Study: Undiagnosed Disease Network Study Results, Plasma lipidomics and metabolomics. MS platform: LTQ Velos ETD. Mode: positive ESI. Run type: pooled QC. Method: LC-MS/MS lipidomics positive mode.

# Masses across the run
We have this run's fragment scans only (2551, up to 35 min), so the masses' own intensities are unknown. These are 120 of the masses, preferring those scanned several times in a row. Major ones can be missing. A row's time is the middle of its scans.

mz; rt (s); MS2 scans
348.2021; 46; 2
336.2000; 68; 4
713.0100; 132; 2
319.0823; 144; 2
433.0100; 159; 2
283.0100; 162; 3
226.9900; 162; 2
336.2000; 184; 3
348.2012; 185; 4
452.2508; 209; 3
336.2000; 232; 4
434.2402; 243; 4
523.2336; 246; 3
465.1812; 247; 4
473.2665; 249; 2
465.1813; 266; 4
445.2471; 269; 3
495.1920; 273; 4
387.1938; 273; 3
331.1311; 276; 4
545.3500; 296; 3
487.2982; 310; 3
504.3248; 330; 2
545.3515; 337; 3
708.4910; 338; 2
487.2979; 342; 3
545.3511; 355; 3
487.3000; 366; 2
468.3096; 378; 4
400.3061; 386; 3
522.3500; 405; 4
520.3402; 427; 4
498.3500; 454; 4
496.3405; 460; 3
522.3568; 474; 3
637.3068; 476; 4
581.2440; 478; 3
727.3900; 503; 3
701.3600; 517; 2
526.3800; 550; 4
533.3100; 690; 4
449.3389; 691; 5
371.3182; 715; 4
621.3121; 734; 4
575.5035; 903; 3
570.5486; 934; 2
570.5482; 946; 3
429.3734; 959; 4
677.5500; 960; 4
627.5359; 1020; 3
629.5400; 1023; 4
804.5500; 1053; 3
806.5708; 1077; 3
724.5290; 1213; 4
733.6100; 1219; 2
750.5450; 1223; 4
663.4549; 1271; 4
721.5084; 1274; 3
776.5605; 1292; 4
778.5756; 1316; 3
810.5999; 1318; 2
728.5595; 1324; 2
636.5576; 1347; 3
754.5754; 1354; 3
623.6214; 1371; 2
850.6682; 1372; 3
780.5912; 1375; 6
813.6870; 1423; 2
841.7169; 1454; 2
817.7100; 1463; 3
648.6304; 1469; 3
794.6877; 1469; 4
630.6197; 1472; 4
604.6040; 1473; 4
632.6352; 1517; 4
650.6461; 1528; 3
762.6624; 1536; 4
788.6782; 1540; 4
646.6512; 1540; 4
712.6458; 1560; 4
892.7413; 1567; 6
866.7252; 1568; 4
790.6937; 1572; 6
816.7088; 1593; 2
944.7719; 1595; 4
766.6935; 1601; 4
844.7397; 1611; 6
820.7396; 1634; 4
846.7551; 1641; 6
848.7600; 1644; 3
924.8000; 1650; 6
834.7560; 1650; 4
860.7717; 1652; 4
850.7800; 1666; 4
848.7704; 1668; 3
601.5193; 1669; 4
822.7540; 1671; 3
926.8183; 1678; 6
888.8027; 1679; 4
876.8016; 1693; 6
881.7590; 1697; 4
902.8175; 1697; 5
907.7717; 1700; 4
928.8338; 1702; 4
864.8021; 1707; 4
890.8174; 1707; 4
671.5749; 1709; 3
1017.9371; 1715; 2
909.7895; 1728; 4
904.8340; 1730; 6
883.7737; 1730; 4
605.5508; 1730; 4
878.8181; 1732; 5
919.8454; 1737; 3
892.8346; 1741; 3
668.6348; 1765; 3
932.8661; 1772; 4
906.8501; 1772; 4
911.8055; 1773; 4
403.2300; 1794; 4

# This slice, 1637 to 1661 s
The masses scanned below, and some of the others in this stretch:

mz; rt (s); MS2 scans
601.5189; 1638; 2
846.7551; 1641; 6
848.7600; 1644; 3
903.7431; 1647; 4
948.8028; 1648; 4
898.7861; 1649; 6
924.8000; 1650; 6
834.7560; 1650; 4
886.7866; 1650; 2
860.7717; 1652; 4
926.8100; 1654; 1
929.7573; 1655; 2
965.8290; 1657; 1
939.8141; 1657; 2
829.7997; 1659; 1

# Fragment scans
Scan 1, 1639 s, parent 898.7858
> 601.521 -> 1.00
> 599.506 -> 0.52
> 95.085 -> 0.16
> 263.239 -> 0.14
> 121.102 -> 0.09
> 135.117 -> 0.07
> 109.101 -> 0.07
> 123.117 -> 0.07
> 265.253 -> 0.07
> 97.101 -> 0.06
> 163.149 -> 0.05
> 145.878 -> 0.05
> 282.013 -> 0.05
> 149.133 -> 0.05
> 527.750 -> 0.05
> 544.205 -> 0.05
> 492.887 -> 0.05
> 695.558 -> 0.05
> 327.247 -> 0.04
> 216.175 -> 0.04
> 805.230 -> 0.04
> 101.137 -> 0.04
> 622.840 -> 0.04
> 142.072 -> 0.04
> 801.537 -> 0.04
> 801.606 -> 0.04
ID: [M+NH4]+ of TG 54:5, C57H100O6 (rule-based lipid annotation). Only the total of carbons and double bonds is known.
Peak formulas, by exact mass:
  m/z 95.085 C7H11+
  m/z 97.101 C7H13+
  m/z 109.101 C8H13+
  m/z 121.102 C9H13+
  m/z 123.117 C9H15+
  m/z 135.117 C10H15+
  m/z 149.133 C11H17+
  m/z 163.149 C12H19+
  m/z 216.175 C15H22N+
  m/z 263.239 C18H31O+
  m/z 265.253 C18H33O+
  m/z 599.506 C39H67O4+
  m/z 601.521 C39H69O4+

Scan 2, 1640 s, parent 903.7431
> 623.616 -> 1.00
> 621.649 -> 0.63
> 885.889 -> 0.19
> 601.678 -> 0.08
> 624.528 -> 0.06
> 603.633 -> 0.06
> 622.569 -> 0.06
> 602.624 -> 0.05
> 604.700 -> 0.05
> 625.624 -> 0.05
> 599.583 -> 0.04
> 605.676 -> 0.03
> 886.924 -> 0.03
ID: Comes out with scan 1, and together they fit one molecule, C57H100O6, as [M+NH4]+ there and [M+Na]+ here. So this ion is probably C57H100NaO6+.
Peak formulas, by exact mass:
  m/z 623.616 C44H79O+

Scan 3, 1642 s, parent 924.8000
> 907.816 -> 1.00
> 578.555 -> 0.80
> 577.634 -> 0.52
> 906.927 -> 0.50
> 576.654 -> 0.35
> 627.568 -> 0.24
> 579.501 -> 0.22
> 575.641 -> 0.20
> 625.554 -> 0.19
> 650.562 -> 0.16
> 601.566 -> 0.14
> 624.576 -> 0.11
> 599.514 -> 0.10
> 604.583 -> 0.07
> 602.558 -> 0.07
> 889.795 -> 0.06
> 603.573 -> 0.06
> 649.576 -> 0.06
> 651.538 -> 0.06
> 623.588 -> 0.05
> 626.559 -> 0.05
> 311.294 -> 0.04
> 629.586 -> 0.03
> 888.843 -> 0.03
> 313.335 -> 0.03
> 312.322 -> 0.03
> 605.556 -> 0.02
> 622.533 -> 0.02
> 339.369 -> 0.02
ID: Best ion formula, uncertain: C59H106NO6+.

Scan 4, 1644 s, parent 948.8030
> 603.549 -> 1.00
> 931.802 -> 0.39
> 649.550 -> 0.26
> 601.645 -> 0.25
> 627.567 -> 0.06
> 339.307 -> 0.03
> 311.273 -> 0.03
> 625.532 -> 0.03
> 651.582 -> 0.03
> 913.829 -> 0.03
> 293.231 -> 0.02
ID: Ion formula C61H106NO6+; adduct and structure open. A better scan would help confirm this. (p = 0.98).
Peak formulas, by exact mass:
  m/z 603.549 C43H71O+
  m/z 931.802 C61H105NO5+•

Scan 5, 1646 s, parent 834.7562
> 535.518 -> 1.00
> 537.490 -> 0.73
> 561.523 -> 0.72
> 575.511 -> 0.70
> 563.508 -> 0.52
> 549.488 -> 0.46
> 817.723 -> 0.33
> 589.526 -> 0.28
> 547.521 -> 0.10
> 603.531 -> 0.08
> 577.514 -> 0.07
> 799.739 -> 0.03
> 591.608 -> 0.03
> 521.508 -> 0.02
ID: Ion formula C52H100NO6+; adduct and structure open. A better scan would help confirm this.

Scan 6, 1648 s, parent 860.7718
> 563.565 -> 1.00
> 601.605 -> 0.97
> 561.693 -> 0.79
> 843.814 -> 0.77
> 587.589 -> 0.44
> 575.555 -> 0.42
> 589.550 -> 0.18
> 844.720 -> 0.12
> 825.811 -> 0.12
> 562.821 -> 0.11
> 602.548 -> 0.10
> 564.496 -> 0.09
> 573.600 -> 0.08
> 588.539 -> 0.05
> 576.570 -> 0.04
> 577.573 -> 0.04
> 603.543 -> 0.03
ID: Best ion formula, uncertain: C54H102NO6+.

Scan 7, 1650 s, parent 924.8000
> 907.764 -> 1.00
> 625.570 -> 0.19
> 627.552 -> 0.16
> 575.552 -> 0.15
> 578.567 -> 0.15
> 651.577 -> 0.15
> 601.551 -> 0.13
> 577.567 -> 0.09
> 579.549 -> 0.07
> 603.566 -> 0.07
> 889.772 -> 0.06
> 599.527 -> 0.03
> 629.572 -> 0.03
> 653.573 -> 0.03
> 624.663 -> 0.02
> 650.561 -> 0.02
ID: Ion formula C59H106NO6+; adduct and structure open. A better scan would help confirm this.

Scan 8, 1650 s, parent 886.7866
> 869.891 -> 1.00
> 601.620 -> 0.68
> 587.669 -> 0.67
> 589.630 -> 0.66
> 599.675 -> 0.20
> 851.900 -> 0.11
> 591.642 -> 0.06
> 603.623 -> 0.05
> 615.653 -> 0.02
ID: Best ion formula, uncertain: C56H104NO6+.

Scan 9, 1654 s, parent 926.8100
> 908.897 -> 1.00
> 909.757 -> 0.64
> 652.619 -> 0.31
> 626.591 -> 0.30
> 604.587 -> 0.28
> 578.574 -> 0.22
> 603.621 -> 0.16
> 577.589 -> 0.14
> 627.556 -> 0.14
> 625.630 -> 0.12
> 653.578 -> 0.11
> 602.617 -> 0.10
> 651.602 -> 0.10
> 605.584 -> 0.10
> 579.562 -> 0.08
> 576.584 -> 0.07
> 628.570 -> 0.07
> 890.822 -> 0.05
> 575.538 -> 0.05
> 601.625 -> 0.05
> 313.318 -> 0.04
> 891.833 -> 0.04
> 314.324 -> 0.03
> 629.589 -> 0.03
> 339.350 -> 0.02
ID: Best ion formula, uncertain: C59H106NO6+. The selected precursor is its M+2 isotope peak.

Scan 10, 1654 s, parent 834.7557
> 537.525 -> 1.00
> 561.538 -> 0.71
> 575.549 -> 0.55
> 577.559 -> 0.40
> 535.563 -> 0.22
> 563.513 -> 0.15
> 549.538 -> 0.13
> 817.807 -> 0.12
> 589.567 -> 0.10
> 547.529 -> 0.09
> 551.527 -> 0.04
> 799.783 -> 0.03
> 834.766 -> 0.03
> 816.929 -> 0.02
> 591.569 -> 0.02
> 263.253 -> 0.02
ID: Ion formula C52H100NO6+; adduct and structure open. A better scan would help confirm this.

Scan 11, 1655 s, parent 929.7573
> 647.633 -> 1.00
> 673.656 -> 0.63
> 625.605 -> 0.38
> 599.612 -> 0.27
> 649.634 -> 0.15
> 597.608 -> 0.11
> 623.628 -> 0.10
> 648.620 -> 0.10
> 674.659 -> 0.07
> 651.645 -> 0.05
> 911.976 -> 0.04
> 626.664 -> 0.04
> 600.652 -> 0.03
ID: Ion formula C59H102NaO6+; adduct and structure open. A better scan would help confirm this.

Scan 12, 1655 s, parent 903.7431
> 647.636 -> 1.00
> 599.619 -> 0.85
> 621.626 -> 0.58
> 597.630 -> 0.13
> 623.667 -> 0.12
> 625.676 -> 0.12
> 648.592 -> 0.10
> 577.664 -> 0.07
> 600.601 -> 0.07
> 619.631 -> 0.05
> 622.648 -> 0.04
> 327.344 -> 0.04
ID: This mass peaks at the same time as that of scan 1, and together they fit one molecule, C57H100O6, as [M+NH4]+ there and [M+Na]+ here. That would make the ion C57H100NaO6+.

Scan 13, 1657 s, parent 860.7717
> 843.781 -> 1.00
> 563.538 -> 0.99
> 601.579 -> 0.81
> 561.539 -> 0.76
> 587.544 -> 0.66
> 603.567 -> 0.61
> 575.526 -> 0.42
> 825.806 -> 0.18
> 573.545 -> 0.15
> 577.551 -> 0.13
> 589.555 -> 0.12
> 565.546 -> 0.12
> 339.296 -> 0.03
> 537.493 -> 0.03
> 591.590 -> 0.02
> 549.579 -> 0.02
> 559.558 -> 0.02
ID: Best ion formula, uncertain: C54H102NO6+.

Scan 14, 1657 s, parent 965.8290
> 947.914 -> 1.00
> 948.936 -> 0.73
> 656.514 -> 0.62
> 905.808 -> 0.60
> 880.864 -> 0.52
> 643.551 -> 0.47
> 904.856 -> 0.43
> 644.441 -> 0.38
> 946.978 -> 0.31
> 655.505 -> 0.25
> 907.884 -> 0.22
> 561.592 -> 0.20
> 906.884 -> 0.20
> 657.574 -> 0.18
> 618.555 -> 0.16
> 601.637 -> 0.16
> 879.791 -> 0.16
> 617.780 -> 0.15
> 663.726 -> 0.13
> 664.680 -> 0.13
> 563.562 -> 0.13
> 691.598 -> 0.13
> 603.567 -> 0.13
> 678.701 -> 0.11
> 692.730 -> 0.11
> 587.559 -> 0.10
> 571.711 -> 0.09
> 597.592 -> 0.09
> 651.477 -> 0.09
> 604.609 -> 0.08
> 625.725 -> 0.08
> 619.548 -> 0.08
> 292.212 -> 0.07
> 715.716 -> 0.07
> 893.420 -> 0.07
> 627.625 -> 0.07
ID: Best ion formula, uncertain: C61H109N2O6+. This ion alone may not settle the call.

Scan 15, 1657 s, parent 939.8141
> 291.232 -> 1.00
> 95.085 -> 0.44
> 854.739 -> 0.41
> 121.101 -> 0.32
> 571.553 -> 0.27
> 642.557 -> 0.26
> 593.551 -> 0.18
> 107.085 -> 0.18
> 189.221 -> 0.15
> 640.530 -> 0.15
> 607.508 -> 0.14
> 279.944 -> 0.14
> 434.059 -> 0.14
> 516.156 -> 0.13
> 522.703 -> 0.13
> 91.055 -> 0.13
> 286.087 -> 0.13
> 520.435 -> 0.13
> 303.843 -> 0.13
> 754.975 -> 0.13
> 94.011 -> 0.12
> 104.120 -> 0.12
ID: Best ion formula, uncertain: C59H107N2O6+. This ion alone may not settle the call. (p = 0.80).
Peak formulas, by exact mass:
  m/z 91.055 C7H7+
  m/z 95.085 C7H11+
  m/z 107.085 C8H11+
  m/z 121.101 C9H13+
  m/z 291.232 C19H31O2+
  m/z 593.551 C38H73O4+
  m/z 640.530 C41H70NO4+
  m/z 854.739 C58H96NO3+

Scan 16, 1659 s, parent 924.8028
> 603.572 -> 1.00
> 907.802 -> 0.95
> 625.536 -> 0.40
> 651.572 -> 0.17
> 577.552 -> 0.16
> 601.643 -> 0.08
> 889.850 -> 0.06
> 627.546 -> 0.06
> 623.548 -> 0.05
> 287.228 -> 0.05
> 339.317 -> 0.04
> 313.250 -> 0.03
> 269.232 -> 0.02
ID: Ion formula C59H106NO6+; adduct and structure open. (p = 0.98). Likely class: Glycerolipids. A better scan would help confirm this.
Peak formulas, by exact mass:
  m/z 603.572 C40H75O3+
  m/z 651.572 C44H75O3+
  m/z 907.802 C59H105NO5+•

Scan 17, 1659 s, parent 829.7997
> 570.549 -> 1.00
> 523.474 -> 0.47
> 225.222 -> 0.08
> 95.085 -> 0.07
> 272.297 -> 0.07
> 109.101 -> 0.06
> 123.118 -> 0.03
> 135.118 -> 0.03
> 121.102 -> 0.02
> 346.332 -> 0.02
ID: Small ions: 109.101 C8H13+, 95.085 C7H11+.

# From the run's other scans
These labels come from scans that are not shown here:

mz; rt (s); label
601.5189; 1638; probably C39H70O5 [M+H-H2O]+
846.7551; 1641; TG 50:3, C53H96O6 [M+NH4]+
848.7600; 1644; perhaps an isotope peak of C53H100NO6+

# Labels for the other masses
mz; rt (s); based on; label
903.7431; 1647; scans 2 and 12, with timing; probably [M+Na]+ of the molecule that gives 898.7861 (TG 54:5)
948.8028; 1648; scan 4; probably C61H106NO6+
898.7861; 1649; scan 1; TG 54:5, C57H100O6 [M+NH4]+
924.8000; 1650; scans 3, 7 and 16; tentatively C59H106NO6+
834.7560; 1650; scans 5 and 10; probably C52H100NO6+
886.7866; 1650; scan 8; tentatively C56H104NO6+
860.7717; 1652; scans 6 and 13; tentatively C54H102NO6+
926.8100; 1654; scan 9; perhaps an isotope peak of C59H106NO6+
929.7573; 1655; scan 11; probably C59H102NaO6+
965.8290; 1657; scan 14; tentatively C61H109N2O6+
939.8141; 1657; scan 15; tentatively C59H107N2O6+
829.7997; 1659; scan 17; unknown

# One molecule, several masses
- At 1649 s, 2 masses probably come from one molecule, TG 54:5 (C57H100O6): 898.7861 [M+NH4]+ and 903.7431 [M+Na]+.